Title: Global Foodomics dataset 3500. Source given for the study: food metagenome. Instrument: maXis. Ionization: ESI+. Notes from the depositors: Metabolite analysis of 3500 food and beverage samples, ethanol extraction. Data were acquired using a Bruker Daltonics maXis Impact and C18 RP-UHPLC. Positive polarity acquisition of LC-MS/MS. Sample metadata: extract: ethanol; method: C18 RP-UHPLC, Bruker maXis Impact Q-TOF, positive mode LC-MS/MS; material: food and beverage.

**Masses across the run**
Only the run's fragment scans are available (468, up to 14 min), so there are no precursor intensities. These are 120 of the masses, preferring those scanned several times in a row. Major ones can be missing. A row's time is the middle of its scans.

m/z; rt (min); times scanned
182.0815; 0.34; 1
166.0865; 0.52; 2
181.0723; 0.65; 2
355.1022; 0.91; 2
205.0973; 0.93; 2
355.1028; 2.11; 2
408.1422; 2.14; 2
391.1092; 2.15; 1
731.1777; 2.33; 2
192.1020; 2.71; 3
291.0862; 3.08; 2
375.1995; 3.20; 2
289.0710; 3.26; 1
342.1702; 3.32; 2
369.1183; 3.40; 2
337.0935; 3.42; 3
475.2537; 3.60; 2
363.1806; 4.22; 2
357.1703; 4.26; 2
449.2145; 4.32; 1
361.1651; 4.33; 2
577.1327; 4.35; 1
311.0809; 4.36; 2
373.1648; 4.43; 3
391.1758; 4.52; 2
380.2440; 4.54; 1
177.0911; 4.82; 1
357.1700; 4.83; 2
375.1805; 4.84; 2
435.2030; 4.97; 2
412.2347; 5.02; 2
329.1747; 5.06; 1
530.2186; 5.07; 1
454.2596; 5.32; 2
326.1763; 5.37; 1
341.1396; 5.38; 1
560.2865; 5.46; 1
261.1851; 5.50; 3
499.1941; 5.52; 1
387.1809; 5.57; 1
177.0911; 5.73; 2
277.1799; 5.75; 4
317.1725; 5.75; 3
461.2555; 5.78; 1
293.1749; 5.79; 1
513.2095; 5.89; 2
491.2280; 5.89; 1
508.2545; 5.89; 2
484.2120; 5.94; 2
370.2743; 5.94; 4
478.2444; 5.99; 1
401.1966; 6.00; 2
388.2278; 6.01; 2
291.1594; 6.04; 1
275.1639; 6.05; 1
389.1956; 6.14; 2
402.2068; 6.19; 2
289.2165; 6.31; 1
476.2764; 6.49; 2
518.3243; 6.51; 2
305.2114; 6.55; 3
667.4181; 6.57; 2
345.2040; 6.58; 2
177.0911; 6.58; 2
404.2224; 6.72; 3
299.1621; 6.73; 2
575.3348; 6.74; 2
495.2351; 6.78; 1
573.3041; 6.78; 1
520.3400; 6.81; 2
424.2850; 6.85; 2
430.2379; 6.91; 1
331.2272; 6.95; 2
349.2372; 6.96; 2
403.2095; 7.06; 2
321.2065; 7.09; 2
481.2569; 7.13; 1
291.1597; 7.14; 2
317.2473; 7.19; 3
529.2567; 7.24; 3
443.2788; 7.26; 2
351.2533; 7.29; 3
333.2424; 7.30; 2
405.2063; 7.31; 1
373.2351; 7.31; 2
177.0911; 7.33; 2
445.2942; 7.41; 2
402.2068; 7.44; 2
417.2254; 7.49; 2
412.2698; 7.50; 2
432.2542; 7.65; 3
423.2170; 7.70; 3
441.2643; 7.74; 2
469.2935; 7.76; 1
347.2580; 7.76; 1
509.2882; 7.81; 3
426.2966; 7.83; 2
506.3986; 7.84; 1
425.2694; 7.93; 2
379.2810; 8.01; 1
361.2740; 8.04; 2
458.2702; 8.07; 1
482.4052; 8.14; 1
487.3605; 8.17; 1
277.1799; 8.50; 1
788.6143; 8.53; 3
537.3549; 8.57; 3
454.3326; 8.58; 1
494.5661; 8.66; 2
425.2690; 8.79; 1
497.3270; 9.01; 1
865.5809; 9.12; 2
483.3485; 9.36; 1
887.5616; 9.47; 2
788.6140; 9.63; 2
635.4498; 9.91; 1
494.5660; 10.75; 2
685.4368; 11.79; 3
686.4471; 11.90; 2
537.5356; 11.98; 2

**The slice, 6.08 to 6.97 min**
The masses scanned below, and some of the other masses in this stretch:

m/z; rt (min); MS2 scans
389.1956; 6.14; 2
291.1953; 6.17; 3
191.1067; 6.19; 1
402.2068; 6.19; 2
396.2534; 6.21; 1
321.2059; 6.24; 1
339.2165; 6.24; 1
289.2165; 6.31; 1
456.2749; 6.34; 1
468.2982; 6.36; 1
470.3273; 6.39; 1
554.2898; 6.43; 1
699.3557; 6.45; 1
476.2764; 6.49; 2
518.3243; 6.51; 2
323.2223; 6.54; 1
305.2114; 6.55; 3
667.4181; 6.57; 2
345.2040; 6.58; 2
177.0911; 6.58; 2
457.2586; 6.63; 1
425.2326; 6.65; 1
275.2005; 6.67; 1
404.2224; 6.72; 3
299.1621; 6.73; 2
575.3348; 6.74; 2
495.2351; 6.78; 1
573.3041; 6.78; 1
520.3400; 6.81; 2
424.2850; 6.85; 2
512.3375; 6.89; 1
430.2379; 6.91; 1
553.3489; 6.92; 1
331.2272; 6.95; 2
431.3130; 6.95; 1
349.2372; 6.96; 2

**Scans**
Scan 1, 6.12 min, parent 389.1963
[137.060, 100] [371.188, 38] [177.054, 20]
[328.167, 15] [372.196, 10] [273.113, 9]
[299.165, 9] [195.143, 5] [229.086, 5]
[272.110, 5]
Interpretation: Likely formula C22H28O6 ([M+H]+, ion C22H29O6+).
Fragment ions: m/z 229.086 C14H13O3+ (C8H16O3 lost) | m/z 273.113 C16H17O4+ (C6H12O2 lost) | m/z 299.165 C19H23O3+ (C3H6O3 lost) | m/z 328.167 C20H24O4+•

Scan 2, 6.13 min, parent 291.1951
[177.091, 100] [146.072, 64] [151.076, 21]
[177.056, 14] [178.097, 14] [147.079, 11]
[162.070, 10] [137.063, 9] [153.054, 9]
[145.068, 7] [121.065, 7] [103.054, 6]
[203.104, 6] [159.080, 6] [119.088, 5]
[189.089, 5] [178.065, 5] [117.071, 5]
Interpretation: Best ion formula, uncertain: C18H27O3+.
Possible structures for C18H26O3 [M+H]+ (probability): CCCCCC(=O)CCC=Cc1ccc(OC)c(OC)c1 (in silico) (0.18) | none of these (0.82)
Fragment ions: m/z 103.054 C8H7+ (C10H20O3 lost) | m/z 117.071 C9H9+ (C9H18O3 lost) | m/z 121.065 C8H9O+ (C10H18O2 lost) | m/z 146.072 C10H10O+• | m/z 151.076 C9H11O2+ (C9H16O lost) | m/z 153.054 C8H9O3+ (C10H18 lost) | m/z 159.080 C11H11O+ (C7H16O2 lost) | m/z 177.091 C11H13O2+ (C7H14O lost)

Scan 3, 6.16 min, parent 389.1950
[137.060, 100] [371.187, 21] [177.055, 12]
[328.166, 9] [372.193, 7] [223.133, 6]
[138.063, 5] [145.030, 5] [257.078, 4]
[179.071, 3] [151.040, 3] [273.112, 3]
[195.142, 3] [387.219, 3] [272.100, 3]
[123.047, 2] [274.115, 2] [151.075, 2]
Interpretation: Likely formula C22H28O6 ([M+H]+, ion C22H29O6+).
Fragment ions: m/z 177.055 C10H9O3+ | m/z 223.133 C13H19O3+ (C9H10O3 lost) | m/z 371.187 C22H27O5+ (H2O lost)

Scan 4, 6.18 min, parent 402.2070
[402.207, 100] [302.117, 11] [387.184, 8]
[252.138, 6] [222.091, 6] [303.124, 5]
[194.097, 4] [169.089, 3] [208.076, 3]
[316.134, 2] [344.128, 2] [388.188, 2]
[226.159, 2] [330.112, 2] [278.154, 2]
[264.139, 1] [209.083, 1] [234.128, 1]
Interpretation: Formula candidates: C26H28NO3+, score 0.77. If C26H28NO3+: fragments: 344.128 C22H18NO3+, 330.112 C21H16NO3+, 316.134 C21H18NO2+, 302.117 C20H16NO2+, 278.154 C19H20NO+, 264.139 C18H18NO+, 252.138 C17H18NO+, 234.128 C17H16N+, 226.159 C16H20N+, 222.091 C15H12NO+, 208.076 C14H10NO+, 194.097 C14H12N+.

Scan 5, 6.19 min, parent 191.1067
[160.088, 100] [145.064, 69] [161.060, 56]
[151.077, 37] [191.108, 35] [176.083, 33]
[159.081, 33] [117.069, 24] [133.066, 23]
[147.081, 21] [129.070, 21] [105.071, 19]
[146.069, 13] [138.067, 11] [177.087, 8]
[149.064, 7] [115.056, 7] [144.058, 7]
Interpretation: Ion formula C12H15O2+; adduct and structure open.
Fragment ions: m/z 117.069 C9H9+ (C3H6O2 lost) | m/z 129.070 C10H9+ (C2H6O2 lost) | m/z 133.066 C9H9O+ (C3H6O lost) | m/z 145.064 C10H9O+ (C2H6O lost) | m/z 147.081 C10H11O+ (C2H4O lost) | m/z 159.081 C11H11O+ (CH4O lost) | m/z 160.088 C11H12O+• | m/z 161.060 C10H9O2+ (C2H6 lost) | m/z 176.083 C11H12O2+• | m/z 191.108 C12H15O2+ precursor

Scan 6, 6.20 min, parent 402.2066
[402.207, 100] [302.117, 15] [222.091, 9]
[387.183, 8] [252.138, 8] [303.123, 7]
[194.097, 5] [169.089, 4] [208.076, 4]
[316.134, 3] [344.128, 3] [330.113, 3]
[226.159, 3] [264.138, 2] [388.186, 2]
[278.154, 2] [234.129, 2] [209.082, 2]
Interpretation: Formula candidates: C26H28NO3+, score 0.81. Top candidate: [M+H]+ of C26H27NO3. If C26H28NO3+: fragment formulas: 344.128 C22H18NO3+, 330.113 C21H16NO3+, 316.134 C21H18NO2+, 302.117 C20H16NO2+, 278.154 C19H20NO+, 252.138 C17H18NO+, 234.129 C17H16N+, 226.159 C16H20N+, 222.091 C15H12NO+, 208.076 C14H10NO+, 194.097 C14H12N+.

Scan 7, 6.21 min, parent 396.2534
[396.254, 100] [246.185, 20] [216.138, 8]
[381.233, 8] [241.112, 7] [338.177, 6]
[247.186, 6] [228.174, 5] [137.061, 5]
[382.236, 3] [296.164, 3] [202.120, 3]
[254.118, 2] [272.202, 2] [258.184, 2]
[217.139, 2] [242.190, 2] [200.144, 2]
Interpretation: Best ion formula, uncertain: C25H34NO3+.

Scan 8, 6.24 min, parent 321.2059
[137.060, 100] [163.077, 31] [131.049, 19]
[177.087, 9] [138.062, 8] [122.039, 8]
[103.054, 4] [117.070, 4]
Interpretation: Ion formula C19H29O4+; adduct and structure open.
Fragment ions: m/z 103.054 C8H7+ | m/z 131.049 C9H7O+ (C10H22O3 lost)

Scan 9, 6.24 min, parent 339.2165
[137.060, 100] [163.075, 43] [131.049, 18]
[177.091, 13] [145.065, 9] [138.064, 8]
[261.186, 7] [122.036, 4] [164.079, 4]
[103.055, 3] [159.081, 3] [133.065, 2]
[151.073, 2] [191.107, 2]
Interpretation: Likely formula C19H30O5 ([M+H]+, ion C19H31O5+).
Possible structures for C19H30O5 [M+H]+ (probability): [6]-Gingerdiol 3-monoacetate, CCCCCC(O)CC(CCc1ccc(O)c(OC)c1)OC(C)=O (0.08) | CCCCCC(CC(O)CCc1ccc(O)c(OC)c1)OC(C)=O (0.06) | none of these (0.86)
Fragment ions: m/z 131.049 C9H7O+ | m/z 145.065 C10H9O+ | m/z 163.075 C10H11O2+ (C9H20O3 lost) | m/z 177.091 C11H13O2+ (C8H18O3 lost) | m/z 261.186 C17H25O2+ (C2H6O3 lost)

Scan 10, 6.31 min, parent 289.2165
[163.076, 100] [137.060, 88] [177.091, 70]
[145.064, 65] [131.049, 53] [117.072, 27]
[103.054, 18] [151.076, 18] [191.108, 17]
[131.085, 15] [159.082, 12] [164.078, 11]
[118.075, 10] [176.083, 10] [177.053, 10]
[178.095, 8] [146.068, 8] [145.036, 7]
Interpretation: Ion formula C19H29O2+; adduct and structure open.
Fragment ions: m/z 103.054 C8H7+ (C11H22O2 lost) | m/z 131.049 C9H7O+ (C10H22O lost) | m/z 131.085 C10H11+ (C9H18O2 lost) | m/z 145.064 C10H9O+ (C9H20O lost) | m/z 151.076 C9H11O2+ (C10H18 lost) | m/z 163.076 C10H11O2+ (C9H18 lost) | m/z 176.083 C11H12O2+• | m/z 177.091 C11H13O2+ (C8H16 lost) | m/z 191.108 C12H15O2+ (C7H14 lost)

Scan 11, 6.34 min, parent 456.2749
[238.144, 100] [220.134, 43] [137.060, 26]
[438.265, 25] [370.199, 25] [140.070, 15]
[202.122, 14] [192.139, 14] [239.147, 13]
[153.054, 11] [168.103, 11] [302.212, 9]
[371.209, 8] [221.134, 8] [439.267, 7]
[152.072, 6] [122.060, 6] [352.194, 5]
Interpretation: Best ion formula, uncertain: C27H38NO5+.
Fragment ions: m/z 122.060 C7H8NO+ | m/z 152.072 C8H10NO2+ | m/z 153.054 C8H9O3+ | m/z 192.139 C12H18NO+ | m/z 202.122 C13H16NO+ | m/z 220.134 C13H18NO2+ | m/z 221.134 C17H17+ | m/z 238.144 C13H20NO3+ | m/z 302.212 C19H28NO2+ (C8H10O3 lost) | m/z 438.265 C27H36NO4+ (H2O lost)

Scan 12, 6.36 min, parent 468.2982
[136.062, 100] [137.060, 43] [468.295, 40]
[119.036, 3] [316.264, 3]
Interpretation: Best ion formula, uncertain: C26H38N5O3+.
Fragment ions: m/z 136.062 C5H6N5+ | m/z 468.295 C26H38N5O3+ precursor

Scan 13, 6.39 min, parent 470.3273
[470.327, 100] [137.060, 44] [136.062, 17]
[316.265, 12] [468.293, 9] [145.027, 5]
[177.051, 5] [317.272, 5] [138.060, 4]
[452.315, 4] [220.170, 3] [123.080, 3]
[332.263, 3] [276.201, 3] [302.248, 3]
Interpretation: By mass alone: 136.062 C5H6N5+. Possible markers: 136.062 (protonated adenine).

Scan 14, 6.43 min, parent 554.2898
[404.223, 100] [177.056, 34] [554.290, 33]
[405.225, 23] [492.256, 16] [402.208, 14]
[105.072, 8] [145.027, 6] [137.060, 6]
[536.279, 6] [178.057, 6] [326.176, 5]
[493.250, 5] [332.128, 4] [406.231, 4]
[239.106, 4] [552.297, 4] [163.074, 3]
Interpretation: Formula C28H36FN7O4 ([M+H]+), rings plus double bonds: 14. No structure assigned.
Fragment ions: m/z 105.072 C5H10FO+ | m/z 239.106 C9H12FN6O+ | m/z 326.176 C20H24NO3+ | m/z 536.279 C28H35FN7O3+ (H2O lost) | m/z 554.290 C28H37FN7O4+ precursor

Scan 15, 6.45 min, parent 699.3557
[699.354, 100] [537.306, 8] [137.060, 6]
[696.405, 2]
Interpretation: Best ion formula, uncertain: C33H56NaO14+.

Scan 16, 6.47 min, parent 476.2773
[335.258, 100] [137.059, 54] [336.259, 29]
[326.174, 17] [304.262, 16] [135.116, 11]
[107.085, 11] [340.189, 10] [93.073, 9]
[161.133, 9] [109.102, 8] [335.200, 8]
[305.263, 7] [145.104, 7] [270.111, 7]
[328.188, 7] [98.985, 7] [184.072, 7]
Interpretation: Ion formula C23H43NO7P+; adduct and structure open. Class: Glycerophospholipids.
Fragment ions: m/z 98.985 H4O4P+ | m/z 107.085 C8H11+ | m/z 135.116 C10H15+ | m/z 161.133 C12H17+ | m/z 270.111 C9H21NO6P+ | m/z 326.174 C13H29NO6P+ (C10H14O lost) | m/z 328.188 C13H31NO6P+ (C10H12O lost) | m/z 335.200 C16H32O5P+ (C7H11NO2 lost) | m/z 335.258 C21H35O3+ (C2H8NO4P lost) | m/z 340.189 C14H31NO6P+ (C9H12O lost)

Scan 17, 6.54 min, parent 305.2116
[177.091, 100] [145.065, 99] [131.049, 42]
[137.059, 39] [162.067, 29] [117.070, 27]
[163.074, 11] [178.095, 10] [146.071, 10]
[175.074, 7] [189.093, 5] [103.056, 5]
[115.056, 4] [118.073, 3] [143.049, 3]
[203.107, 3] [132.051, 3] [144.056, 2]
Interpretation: [M+H-H2O]+ of C19H30O4, probably 8-Gingerol, CCCCCCCC(O)CC(=O)CCc1ccc(O)c(OC)c1. Class: Phenols.
Possible structures for C19H30O4 [M+H-H2O]+ (probability): 8-Gingerol, CCCCCCCC(O)CC(=O)CCc1ccc(O)c(OC)c1 (0.73) | none of these (0.27)
Fragment ions: m/z 117.070 C9H9+ (C10H20O3 lost) | m/z 131.049 C9H7O+ (C10H22O2 lost) | m/z 145.065 C10H9O+ (C9H20O2 lost) | m/z 162.067 C10H10O2+• | m/z 177.091 C11H13O2+ (C8H16O lost)

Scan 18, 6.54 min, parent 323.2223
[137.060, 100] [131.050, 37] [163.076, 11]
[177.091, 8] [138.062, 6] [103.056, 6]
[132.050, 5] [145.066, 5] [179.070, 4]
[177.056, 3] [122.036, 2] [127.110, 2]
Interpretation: [M+H]+ of C19H30O4; best candidate, uncertain: 8-Gingerol, CCCCCCCC(O)CC(=O)CCc1ccc(O)c(OC)c1.
Possible structures for C19H30O4 [M+H]+ (probability): 8-Gingerol, CCCCCCCC(O)CC(=O)CCc1ccc(O)c(OC)c1 (0.50) | 5-hydroxy-1-(3-hydroxy-4-methoxyphenyl)dodecan-3-one, CCCCCCCC(O)CC(=O)CCc1ccc(OC)c(O)c1 (0.03) | 4-hydroxy-1-(4-hydroxy-3-methoxyphenyl)dodecan-3-one, CCCCCCCCC(O)C(=O)CCc1ccc(O)c(OC)c1 (0.03) | none of these (0.44)
Fragment ions: m/z 131.050 C9H7O+ | m/z 145.066 C10H9O+ | m/z 163.076 C10H11O2+ (C9H20O2 lost) | m/z 177.091 C11H13O2+ (C8H18O2 lost)

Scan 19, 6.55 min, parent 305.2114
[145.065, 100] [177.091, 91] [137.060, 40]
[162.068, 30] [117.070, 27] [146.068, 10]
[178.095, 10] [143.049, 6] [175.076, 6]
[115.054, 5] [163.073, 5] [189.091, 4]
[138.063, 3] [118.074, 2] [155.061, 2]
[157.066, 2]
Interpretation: [M+H-H2O]+ of C19H30O4, probably 8-Gingerol, CCCCCCCC(O)CC(=O)CCc1ccc(O)c(OC)c1.
Possible structures for C19H30O4 [M+H-H2O]+ (probability): 8-Gingerol, CCCCCCCC(O)CC(=O)CCc1ccc(O)c(OC)c1 (0.73) | none of these (0.27)
Fragment ions: m/z 115.054 C9H7+ (C10H22O3 lost) | m/z 117.070 C9H9+ (C10H20O3 lost) | m/z 143.049 C10H7O+ | m/z 145.065 C10H9O+ (C9H20O2 lost) | m/z 162.068 C10H10O2+• | m/z 175.076 C11H11O2+ (C8H18O lost) | m/z 177.091 C11H13O2+ (C8H16O lost) | m/z 189.091 C12H13O2+ (C7H16O lost)

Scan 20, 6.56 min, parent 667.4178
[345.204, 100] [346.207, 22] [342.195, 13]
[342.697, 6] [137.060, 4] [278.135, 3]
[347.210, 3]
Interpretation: Elutes with scan 17, and together they fit one molecule, C19H30O4, as [M+H-H2O]+ there and [2M+Na]+ here. So this ion is probably C38H60NaO8+.
Fragment ions: m/z 345.204 C19H30NaO4+

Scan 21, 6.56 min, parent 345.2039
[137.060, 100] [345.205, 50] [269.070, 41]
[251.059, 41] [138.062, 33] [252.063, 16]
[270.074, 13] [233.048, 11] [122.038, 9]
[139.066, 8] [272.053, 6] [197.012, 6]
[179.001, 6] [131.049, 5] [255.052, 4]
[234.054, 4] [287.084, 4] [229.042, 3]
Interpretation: Appears at about the same time as scan 18, and the two masses fit one molecule, C19H30O4, as [M+H]+ there and [M+Na]+ here. That would make the ion C19H30NaO4+.

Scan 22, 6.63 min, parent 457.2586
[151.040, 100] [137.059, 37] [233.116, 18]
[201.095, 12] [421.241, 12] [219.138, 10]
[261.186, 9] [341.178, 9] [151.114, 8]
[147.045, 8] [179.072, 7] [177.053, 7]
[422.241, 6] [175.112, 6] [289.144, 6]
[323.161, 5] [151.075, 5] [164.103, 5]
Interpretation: Best ion formula, uncertain: C27H37O6+.
Fragment ions: m/z 147.045 C9H7O2+ | m/z 151.040 C8H7O3+ | m/z 151.075 C9H11O2+ | m/z 175.112 C12H15O+ | m/z 219.138 C14H19O2+ | m/z 261.186 C17H25O2+ (C10H12O4 lost) | m/z 289.144 C17H21O4+ (C10H16O2 lost)

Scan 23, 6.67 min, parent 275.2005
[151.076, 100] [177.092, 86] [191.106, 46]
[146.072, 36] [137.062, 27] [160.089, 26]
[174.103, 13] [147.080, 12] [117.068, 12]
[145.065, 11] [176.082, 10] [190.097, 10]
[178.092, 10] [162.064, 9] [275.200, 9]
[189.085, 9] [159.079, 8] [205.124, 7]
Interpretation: Best ion formula, uncertain: C18H27O2+. Another ion of the same compound would help confirm this.
Fragment ions: m/z 145.065 C10H9O+ (C8H18O lost) | m/z 146.072 C10H10O+• | m/z 151.076 C9H11O2+ (C9H16 lost) | m/z 160.089 C11H12O+• | m/z 177.092 C11H13O2+ (C7H14 lost) | m/z 275.200 C18H27O2+ precursor

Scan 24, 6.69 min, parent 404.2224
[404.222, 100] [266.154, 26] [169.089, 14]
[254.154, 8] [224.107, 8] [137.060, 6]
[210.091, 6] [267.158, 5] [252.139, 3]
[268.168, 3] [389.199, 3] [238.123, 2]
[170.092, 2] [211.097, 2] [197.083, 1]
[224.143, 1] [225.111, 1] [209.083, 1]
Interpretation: Likely formula C26H29NO3 ([M+H]+, ion C26H30NO3+).
Fragment ions: m/z 169.089 C12H11N+• | m/z 210.091 C14H12NO+ (C12H18O2 lost) | m/z 224.107 C15H14NO+ (C11H16O2 lost) | m/z 224.143 C16H18N+ (C10H12O3 lost) | m/z 238.123 C16H16NO+ (C10H14O2 lost) | m/z 252.139 C17H18NO+ (C9H12O2 lost) | m/z 254.154 C17H20NO+ (C9H10O2 lost) | m/z 266.154 C18H20NO+ (C8H10O2 lost) | m/z 389.199 C25H27NO3+• | m/z 404.222 C26H30NO3+ precursor

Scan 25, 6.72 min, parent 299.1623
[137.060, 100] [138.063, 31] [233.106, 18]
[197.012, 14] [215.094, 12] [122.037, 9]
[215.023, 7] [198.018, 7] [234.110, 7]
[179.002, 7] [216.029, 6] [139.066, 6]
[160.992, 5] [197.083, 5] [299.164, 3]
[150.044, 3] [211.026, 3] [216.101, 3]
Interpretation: Ion formula C17H24NaO3+; adduct and structure open. Another ion of the same compound would help confirm this.

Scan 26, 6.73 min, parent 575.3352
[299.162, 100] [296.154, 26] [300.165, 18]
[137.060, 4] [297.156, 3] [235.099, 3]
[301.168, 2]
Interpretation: Ion formula C34H48NaO6+; adduct and structure open.
Fragment ions: m/z 299.162 C17H24NaO3+

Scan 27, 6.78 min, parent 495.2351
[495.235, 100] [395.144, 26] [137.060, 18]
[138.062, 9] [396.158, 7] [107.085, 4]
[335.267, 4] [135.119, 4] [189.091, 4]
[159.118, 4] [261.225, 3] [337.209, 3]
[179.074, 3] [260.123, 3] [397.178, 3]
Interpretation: By mass alone: 107.085 C8H11+.

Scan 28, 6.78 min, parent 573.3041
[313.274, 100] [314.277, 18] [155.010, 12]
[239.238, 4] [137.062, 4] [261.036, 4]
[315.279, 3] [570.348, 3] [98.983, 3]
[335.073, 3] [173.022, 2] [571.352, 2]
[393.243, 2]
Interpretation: Probably LPI 16:0, C25H49O12P, as [M+H]+.
Fragment ions: m/z 155.010 C3H8O5P+ | m/z 239.238 C16H31O+ | m/z 313.274 C19H37O3+

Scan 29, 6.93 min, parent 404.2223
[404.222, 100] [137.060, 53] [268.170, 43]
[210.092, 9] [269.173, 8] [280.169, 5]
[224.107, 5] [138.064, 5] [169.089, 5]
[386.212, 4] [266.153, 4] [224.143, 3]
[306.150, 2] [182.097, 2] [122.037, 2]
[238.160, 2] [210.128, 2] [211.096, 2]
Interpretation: Best ion formula, uncertain: C26H30NO3+.
Fragment ions: m/z 182.097 C13H12N+ | m/z 210.092 C14H12NO+ (C12H18O2 lost) | m/z 224.107 C15H14NO+ (C11H16O2 lost) | m/z 224.143 C16H18N+ (C10H12O3 lost) | m/z 268.170 C18H22NO+ (C8H8O2 lost) | m/z 306.150 C20H20NO2+ (C6H10O lost) | m/z 386.212 C26H28NO2+ (H2O lost) | m/z 404.222 C26H30NO3+ precursor

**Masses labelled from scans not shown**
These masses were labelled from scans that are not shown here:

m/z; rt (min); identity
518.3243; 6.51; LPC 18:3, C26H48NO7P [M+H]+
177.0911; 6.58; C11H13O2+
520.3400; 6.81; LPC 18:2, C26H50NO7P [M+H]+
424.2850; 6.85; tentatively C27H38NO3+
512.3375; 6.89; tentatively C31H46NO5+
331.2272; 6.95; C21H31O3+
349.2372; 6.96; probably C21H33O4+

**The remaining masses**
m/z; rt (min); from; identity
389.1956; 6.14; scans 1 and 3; probably C22H28O6 [M+H]+
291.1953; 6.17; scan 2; tentatively C18H27O3+
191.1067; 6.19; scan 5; C12H15O2+
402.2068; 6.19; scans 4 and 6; not assigned
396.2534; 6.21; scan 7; tentatively C25H34NO3+
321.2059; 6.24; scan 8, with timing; probably [M+H-H2O]+ of the molecule that gives 339.2165 (C19H30O5)
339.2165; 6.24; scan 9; probably C19H30O5 [M+H]+
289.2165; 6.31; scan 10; C19H29O2+
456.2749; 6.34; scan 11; tentatively C27H38NO5+
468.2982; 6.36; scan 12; tentatively C26H38N5O3+
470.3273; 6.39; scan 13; not assigned
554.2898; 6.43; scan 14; probably C28H36FN7O4 [M+H]+
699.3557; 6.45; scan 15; tentatively C33H56NaO14+
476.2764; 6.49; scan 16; C23H43NO7P+
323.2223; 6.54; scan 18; tentatively 8-Gingerol, C19H30O4 [M+H]+
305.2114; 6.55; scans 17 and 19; likely 8-Gingerol, C19H30O4 [M+H-H2O]+
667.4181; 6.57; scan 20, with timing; probably [2M+Na]+ of the molecule that gives 305.2114 (likely 8-Gingerol)
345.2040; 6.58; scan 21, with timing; probably [M+Na]+ of the molecule that gives 323.2223 (tentatively 8-Gingerol)
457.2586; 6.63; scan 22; tentatively C27H37O6+
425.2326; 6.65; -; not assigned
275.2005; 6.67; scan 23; tentatively C18H27O2+
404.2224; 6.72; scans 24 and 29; probably C26H29NO3 [M+H]+
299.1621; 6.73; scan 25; probably C17H24NaO3+
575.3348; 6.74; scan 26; C34H48NaO6+
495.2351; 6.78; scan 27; not assigned
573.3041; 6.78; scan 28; likely LPI 16:0, C25H49O12P [M+H]+
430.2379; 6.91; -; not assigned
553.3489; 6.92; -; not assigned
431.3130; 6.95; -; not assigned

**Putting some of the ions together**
- At 6.24 min, 2 masses probably come from one molecule, C19H30O5: 339.2165 [M+H]+ and 321.2059 [M+H-H2O]+.
- At 6.54 min, 2 masses probably come from one molecule, tentatively 8-Gingerol (C19H30O4): 323.2223 [M+H]+ and 345.2040 [M+Na]+.
- At 6.55 min, 2 masses probably come from one molecule, likely 8-Gingerol (C19H30O4): 305.2114 [M+H-H2O]+ and 667.4181 [2M+Na]+.